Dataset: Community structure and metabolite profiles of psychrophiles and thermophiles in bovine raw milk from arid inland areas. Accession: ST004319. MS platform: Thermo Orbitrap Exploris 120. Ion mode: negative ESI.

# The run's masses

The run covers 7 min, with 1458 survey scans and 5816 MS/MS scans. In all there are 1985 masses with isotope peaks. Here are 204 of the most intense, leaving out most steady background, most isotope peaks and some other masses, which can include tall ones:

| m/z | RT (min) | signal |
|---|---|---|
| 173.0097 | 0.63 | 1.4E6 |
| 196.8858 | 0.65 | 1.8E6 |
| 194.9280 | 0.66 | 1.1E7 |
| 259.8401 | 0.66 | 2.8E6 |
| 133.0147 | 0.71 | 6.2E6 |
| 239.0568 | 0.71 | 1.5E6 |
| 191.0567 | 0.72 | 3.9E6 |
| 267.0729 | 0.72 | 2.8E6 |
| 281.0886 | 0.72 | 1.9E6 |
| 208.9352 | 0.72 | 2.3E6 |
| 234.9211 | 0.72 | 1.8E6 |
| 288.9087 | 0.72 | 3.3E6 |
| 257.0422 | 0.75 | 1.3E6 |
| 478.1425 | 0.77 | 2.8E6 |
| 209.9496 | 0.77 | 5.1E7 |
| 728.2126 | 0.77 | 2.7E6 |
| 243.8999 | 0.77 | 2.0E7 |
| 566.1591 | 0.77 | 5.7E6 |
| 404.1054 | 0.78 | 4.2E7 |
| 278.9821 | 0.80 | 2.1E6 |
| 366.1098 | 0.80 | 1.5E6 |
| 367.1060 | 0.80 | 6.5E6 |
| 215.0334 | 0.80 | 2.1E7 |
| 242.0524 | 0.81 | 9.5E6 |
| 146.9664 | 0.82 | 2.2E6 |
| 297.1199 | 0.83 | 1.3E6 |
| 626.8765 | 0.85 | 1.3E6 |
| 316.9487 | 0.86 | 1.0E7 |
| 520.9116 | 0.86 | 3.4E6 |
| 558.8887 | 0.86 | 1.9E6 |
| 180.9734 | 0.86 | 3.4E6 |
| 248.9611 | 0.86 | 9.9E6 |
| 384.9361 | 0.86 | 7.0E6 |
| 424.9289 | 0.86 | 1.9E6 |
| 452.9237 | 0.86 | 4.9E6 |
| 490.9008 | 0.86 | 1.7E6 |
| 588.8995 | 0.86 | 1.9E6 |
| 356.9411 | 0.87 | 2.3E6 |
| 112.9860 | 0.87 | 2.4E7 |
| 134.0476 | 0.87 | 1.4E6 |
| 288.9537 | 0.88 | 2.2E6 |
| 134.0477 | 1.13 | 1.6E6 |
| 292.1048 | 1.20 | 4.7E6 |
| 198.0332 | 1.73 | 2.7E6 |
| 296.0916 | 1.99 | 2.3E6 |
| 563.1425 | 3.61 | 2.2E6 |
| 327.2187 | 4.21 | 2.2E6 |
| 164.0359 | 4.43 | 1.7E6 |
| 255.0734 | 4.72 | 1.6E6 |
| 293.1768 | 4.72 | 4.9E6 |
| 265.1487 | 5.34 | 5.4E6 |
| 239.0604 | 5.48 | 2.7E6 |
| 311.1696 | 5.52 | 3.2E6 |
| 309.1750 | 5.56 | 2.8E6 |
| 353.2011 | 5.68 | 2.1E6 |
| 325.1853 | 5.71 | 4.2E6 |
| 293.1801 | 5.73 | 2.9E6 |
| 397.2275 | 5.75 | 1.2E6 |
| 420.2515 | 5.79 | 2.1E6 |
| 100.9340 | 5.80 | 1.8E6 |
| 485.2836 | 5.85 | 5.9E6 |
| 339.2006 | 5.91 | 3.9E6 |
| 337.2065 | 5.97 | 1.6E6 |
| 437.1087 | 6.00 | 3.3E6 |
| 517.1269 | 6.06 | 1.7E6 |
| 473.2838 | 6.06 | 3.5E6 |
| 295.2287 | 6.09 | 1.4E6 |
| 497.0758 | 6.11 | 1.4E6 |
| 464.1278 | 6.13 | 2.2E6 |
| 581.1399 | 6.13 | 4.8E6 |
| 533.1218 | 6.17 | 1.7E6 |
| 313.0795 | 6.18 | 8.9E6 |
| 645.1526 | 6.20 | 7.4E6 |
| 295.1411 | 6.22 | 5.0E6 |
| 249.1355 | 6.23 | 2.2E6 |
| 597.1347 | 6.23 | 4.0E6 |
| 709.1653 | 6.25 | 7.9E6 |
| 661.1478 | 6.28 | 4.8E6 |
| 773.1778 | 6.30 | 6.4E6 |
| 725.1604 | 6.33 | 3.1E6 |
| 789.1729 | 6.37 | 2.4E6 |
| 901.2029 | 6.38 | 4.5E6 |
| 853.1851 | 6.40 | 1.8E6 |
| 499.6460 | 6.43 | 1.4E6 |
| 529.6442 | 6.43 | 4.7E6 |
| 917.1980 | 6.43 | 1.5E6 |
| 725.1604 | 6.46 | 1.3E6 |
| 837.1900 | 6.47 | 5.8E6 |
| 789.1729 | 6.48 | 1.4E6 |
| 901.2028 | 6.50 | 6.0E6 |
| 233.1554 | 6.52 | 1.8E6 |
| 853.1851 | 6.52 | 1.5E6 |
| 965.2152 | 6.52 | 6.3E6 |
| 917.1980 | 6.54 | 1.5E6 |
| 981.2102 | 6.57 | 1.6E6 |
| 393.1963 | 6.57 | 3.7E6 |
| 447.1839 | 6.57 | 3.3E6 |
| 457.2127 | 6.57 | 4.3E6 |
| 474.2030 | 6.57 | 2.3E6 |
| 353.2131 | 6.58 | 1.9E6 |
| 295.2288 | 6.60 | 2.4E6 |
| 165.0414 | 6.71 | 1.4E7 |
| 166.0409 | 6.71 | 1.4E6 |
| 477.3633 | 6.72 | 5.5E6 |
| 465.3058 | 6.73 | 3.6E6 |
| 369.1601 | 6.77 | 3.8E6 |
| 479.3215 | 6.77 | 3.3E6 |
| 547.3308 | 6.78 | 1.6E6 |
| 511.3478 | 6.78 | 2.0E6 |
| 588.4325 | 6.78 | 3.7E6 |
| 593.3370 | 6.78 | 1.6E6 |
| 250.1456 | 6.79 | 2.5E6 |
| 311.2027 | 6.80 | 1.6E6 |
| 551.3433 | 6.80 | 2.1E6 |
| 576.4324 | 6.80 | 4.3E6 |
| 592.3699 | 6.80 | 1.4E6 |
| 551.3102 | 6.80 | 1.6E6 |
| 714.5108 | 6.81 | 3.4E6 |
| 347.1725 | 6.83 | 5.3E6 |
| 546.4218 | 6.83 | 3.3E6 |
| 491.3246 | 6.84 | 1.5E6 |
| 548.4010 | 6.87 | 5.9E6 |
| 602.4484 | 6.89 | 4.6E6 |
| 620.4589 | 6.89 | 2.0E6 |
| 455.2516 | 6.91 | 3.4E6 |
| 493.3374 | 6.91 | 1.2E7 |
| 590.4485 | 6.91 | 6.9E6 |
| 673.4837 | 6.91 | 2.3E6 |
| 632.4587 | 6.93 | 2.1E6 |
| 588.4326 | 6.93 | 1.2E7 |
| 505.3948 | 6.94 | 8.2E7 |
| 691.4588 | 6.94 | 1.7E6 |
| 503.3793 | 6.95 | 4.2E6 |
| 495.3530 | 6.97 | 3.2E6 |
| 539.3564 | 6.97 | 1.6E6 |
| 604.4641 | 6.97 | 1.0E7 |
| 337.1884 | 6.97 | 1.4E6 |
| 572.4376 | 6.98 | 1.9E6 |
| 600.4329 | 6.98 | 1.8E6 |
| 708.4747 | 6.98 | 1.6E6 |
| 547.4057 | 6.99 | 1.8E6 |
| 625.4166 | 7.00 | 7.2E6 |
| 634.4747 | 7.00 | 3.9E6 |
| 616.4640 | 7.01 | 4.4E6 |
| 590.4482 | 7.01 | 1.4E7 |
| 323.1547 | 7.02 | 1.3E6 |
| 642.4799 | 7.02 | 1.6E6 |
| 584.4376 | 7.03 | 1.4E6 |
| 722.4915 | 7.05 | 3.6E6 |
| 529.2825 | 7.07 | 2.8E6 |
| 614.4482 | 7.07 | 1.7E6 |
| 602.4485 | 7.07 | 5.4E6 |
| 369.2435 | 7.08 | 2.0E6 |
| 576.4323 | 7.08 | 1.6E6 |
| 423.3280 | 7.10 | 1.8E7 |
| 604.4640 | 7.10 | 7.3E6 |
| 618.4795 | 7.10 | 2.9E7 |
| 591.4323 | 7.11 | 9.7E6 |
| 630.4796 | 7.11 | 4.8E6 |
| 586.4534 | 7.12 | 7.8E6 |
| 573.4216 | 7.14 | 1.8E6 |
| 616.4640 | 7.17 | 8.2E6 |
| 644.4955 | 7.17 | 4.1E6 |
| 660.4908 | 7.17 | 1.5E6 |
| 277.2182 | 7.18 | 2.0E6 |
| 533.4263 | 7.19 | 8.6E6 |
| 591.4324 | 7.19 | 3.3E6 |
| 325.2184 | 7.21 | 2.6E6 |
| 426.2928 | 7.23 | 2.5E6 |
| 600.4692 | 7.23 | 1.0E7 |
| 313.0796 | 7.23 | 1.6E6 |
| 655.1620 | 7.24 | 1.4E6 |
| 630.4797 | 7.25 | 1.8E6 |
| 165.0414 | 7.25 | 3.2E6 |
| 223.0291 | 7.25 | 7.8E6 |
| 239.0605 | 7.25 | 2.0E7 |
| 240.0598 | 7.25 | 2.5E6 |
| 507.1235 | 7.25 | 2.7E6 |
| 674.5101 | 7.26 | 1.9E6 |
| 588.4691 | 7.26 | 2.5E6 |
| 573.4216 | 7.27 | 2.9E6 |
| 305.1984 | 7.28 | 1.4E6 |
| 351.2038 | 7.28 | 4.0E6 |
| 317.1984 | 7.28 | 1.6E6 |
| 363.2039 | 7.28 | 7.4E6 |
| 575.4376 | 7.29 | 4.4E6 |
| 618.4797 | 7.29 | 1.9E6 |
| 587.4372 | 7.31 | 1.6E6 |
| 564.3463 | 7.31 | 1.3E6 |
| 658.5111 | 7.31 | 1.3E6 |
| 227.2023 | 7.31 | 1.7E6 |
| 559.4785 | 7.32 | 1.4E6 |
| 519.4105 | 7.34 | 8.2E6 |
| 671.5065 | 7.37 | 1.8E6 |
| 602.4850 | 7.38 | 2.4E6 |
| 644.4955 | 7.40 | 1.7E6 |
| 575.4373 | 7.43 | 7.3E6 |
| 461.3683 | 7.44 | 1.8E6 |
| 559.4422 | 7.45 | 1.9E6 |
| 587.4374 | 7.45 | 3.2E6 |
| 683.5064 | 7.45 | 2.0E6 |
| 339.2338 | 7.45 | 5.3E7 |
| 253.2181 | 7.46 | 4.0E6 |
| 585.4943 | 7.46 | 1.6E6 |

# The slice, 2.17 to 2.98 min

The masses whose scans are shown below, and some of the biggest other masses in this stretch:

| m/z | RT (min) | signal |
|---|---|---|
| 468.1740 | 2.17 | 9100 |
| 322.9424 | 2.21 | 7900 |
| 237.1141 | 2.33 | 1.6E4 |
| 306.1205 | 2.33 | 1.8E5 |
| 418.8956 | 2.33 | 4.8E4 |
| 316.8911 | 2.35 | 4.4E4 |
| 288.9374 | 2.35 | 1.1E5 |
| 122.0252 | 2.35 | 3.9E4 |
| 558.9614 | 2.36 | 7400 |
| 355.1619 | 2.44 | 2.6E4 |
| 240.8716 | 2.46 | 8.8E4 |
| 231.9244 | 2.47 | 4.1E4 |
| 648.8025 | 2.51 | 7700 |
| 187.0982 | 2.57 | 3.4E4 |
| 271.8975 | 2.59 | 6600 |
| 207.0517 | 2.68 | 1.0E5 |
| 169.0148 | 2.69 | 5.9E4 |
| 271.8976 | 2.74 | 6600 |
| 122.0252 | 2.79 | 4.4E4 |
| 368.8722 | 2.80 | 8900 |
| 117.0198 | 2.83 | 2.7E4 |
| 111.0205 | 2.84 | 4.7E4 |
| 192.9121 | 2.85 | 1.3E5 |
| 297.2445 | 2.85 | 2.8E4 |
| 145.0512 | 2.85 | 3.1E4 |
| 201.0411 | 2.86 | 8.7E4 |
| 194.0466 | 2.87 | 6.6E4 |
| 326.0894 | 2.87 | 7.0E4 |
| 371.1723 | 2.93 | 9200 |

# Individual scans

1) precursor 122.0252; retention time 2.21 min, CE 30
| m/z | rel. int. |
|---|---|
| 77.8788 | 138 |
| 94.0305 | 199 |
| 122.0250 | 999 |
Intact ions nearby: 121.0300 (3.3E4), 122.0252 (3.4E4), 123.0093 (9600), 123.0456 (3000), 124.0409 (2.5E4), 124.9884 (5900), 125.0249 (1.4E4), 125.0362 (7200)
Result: Ion C6H4NO2-, likely [M-H]- of C6H5NO2; structure open. This scan alone may not settle the call. (p = 0.79).
Possible structures for C6H5NO2 [M-H]- (probability): 5-iminocyclohex-3-ene-1,2-dione, N=C1C=CC(=O)C(=O)C1 14% | 5-hydroxypyridine-2-carbaldehyde, O=Cc1ccc(O)cn1 3% | not listed 83%
Assigned peaks: 94.0305 C5H4NO- | 122.0250 C6H4NO2- precursor

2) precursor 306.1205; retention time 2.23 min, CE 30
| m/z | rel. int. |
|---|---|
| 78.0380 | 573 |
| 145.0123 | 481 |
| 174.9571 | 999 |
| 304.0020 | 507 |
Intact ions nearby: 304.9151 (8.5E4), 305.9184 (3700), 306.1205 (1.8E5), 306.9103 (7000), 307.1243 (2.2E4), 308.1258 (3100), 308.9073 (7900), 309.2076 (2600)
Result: Ion formula probably C12H20NO8-. This scan alone may not settle the call. Some main peaks are unassigned, so the spectrum may be mixed.

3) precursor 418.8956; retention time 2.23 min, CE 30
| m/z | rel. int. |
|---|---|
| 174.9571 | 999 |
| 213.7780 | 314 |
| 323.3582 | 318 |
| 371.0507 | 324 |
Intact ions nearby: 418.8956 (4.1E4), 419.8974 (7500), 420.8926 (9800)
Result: Likely inorganic or metal-containing ion. This scan alone may not settle the call. (p = 0.78)

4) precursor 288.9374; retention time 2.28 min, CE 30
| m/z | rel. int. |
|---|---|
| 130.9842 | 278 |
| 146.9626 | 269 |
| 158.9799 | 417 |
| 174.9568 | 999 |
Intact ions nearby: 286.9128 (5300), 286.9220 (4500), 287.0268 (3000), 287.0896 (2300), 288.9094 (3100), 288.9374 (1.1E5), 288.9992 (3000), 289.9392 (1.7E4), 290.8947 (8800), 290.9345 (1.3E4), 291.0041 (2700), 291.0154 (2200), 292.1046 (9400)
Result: Likely inorganic or metal-containing ion. (p = 0.80)

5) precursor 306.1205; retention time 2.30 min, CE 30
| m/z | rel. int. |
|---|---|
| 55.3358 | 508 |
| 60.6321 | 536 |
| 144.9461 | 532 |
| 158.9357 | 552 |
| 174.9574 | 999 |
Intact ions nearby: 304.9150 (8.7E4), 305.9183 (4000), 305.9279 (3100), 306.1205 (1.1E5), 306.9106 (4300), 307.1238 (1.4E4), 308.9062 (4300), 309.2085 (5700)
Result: Ion formula probably C12H20NO8-. This scan alone may not settle the call. Some main peaks are unassigned, so the spectrum may be mixed.

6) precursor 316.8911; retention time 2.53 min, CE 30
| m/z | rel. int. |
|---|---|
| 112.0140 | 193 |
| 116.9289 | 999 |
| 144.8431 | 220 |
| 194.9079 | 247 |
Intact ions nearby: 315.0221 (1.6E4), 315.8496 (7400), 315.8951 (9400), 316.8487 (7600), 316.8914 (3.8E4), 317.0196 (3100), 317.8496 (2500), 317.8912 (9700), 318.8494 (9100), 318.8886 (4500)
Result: Likely inorganic or metal-containing ion. (p = 0.65)

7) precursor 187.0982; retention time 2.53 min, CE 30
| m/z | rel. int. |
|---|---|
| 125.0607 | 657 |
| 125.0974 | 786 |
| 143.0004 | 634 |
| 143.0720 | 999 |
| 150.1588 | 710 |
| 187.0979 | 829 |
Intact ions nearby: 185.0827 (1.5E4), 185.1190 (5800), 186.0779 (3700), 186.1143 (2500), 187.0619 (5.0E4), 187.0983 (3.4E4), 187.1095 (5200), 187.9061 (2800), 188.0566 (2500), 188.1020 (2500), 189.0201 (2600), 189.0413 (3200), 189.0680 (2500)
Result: Ion C9H15O4-, likely [M-H]- of C9H16O4; structure open. (p = 0.75) The spectrum may be mixed.
Possible structures for C9H16O4 [M-H]- (probability): Azelaic acid, O=C(O)CCCCCCCC(=O)O 7% | CC(=O)C(O)CCCCCC(=O)O (in silico) 3% | not listed 90%
Assigned peaks: 125.0607 C7H9O2- | 125.0974 C8H13O- | 143.0720 C7H11O3- | 187.0979 C9H15O4- precursor

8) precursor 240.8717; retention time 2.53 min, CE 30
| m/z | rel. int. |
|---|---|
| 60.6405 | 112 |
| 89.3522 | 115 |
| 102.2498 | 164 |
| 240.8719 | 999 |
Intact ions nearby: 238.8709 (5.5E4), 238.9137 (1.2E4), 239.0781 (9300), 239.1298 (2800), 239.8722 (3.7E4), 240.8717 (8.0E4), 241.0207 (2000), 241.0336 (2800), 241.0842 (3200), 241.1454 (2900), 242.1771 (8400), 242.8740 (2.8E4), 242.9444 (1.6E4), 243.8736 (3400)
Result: Likely inorganic or metal-containing ion. This scan alone may not settle the call. (p = 0.78)

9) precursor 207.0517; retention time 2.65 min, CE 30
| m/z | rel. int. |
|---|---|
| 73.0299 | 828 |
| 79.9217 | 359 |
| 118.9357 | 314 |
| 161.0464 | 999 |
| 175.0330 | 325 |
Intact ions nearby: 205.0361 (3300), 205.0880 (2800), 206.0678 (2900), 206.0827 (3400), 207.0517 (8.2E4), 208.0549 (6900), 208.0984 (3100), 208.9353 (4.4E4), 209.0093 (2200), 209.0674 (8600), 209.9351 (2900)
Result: The ion is C7H11O7-. (p = 1.00).
Assigned peaks: 73.0299 C3H5O2- | 161.0464 C6H9O5-

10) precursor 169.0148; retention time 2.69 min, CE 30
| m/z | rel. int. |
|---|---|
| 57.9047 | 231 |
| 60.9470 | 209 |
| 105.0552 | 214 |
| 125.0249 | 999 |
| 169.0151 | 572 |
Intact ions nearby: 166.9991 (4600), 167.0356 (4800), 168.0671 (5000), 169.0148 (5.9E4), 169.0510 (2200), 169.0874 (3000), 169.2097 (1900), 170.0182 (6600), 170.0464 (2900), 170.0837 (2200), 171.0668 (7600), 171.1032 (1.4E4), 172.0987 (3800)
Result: Ion C7H5O5-, likely [M-H]- of C7H6O5; structure open. (p = 0.93).
Assigned peaks: 125.0249 C6H5O3- | 169.0151 C7H5O5- precursor

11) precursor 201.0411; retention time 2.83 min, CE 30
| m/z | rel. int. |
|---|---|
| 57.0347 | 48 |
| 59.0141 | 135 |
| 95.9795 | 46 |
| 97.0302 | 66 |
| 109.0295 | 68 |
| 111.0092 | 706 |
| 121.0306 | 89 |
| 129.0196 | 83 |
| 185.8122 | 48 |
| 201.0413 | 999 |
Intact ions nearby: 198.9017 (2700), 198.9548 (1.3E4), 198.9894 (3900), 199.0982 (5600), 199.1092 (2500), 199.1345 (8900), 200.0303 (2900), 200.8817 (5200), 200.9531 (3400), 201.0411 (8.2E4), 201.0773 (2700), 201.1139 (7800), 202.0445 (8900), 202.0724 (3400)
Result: The ion is C8H9O6-. (p = 1.00).
Assigned peaks: 57.0347 C3H5O- | 59.0141 C2H3O2- | 97.0302 C5H5O2- | 109.0295 C6H5O2- | 111.0092 C5H3O3- | 121.0306 C7H5O2- | 129.0196 C5H5O4- | 201.0413 C8H9O6- precursor

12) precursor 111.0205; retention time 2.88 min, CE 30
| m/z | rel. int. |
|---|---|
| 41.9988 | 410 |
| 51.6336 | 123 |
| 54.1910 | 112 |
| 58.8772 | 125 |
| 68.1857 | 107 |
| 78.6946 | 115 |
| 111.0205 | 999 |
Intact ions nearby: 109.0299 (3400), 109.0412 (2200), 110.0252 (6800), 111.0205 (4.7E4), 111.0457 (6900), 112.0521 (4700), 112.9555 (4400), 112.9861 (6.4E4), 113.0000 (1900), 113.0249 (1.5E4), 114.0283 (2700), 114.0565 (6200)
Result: The ion is C4H3N2O2-. This scan alone may not settle the call.

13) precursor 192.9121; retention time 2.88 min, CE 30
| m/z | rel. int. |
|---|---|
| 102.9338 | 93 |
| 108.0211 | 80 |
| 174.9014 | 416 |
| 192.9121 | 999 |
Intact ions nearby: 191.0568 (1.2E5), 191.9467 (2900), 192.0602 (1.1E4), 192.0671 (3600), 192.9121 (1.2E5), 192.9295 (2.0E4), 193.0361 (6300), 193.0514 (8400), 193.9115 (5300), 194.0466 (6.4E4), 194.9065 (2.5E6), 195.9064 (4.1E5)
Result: Likely inorganic or metal-containing ion. This scan alone may not settle the call. (p = 0.78)

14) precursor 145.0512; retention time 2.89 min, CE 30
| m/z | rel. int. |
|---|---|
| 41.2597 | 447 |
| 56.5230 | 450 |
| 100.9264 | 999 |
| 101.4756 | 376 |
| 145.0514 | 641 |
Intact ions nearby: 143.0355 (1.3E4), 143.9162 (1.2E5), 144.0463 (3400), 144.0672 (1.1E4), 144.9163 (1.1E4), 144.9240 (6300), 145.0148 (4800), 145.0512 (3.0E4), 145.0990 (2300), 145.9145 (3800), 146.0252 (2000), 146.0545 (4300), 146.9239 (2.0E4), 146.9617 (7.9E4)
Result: The ion is C6H9O4-. This scan alone may not settle the call. Some main peaks are unassigned, so the spectrum may be mixed.

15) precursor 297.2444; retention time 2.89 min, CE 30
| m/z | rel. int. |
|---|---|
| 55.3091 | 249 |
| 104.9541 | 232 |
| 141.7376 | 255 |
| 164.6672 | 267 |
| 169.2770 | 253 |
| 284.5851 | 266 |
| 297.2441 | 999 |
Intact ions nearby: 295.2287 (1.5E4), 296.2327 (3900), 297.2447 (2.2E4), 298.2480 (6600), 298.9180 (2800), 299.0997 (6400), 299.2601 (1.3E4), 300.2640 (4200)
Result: Ion formula probably C18H33O3-. This scan alone may not settle the call. Some main peaks are unassigned, so the spectrum may be mixed.

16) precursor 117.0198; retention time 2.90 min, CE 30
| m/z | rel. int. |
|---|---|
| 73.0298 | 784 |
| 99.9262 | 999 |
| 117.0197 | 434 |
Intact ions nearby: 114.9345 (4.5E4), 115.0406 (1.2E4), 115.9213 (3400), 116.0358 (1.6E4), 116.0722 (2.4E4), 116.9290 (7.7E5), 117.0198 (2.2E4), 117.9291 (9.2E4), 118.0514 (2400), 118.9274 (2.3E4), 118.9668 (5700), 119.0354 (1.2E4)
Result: Likely Succinic acid, O=C(O)CCC(=O)O (C4H6O4, [M-H]-). The spectrum may be mixed.

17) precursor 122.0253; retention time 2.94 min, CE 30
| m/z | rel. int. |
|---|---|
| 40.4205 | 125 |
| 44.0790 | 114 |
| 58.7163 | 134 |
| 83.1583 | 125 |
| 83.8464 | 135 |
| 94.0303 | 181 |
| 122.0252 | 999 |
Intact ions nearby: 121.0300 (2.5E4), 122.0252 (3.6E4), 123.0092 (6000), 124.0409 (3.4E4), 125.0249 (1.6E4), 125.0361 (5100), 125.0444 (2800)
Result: The ion is C6H4NO2-. This scan alone may not settle the call.

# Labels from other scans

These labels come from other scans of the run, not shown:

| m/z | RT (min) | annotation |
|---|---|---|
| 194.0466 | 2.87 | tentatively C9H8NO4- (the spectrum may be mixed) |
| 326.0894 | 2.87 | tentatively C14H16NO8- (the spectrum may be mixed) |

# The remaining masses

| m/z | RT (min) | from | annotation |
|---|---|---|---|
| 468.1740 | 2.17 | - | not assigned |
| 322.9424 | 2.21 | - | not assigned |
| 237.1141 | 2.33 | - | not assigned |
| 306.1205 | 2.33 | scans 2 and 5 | tentatively C12H20NO8- (the spectrum may be mixed) |
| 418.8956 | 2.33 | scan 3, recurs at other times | probably an inorganic or metal-containing ion (perhaps background, or a peak's tail) |
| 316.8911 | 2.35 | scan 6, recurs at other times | probably an inorganic or metal-containing ion (perhaps background, or a peak's tail) |
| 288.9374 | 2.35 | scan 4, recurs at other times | probably an inorganic or metal-containing ion (perhaps background, or a peak's tail) |
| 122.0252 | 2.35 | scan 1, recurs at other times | probably C6H5NO2 [M-H]- (perhaps background, or a peak's tail) |
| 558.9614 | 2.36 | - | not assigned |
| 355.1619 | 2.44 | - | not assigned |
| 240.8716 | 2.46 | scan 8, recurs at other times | probably an inorganic or metal-containing ion (perhaps background, or a peak's tail) |
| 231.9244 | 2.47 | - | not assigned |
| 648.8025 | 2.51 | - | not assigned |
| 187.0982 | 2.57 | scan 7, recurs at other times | probably C9H16O4 [M-H]- (the spectrum may be mixed) (perhaps background, or a peak's tail) |
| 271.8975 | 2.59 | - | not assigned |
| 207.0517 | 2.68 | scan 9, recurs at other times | C7H11O7- (perhaps background, or a peak's tail) |
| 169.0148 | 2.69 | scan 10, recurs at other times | probably C7H6O5 [M-H]- (perhaps background, or a peak's tail) |
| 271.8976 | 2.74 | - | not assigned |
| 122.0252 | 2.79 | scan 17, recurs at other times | probably C6H4NO2- (perhaps background, or a peak's tail) |
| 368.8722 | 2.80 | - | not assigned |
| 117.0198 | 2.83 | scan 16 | likely Succinic acid, C4H6O4 [M-H]- (the spectrum may be mixed) |
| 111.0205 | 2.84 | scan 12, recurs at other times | probably C4H3N2O2- (perhaps background, or a peak's tail) |
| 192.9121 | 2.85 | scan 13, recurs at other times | probably an inorganic or metal-containing ion (perhaps background, or a peak's tail) |
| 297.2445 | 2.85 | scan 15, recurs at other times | tentatively C18H33O3- (the spectrum may be mixed) (perhaps background, or a peak's tail) |
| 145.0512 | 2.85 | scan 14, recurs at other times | probably C6H9O4- (the spectrum may be mixed) (perhaps background, or a peak's tail) |
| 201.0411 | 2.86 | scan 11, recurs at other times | C8H9O6- (perhaps background, or a peak's tail) |
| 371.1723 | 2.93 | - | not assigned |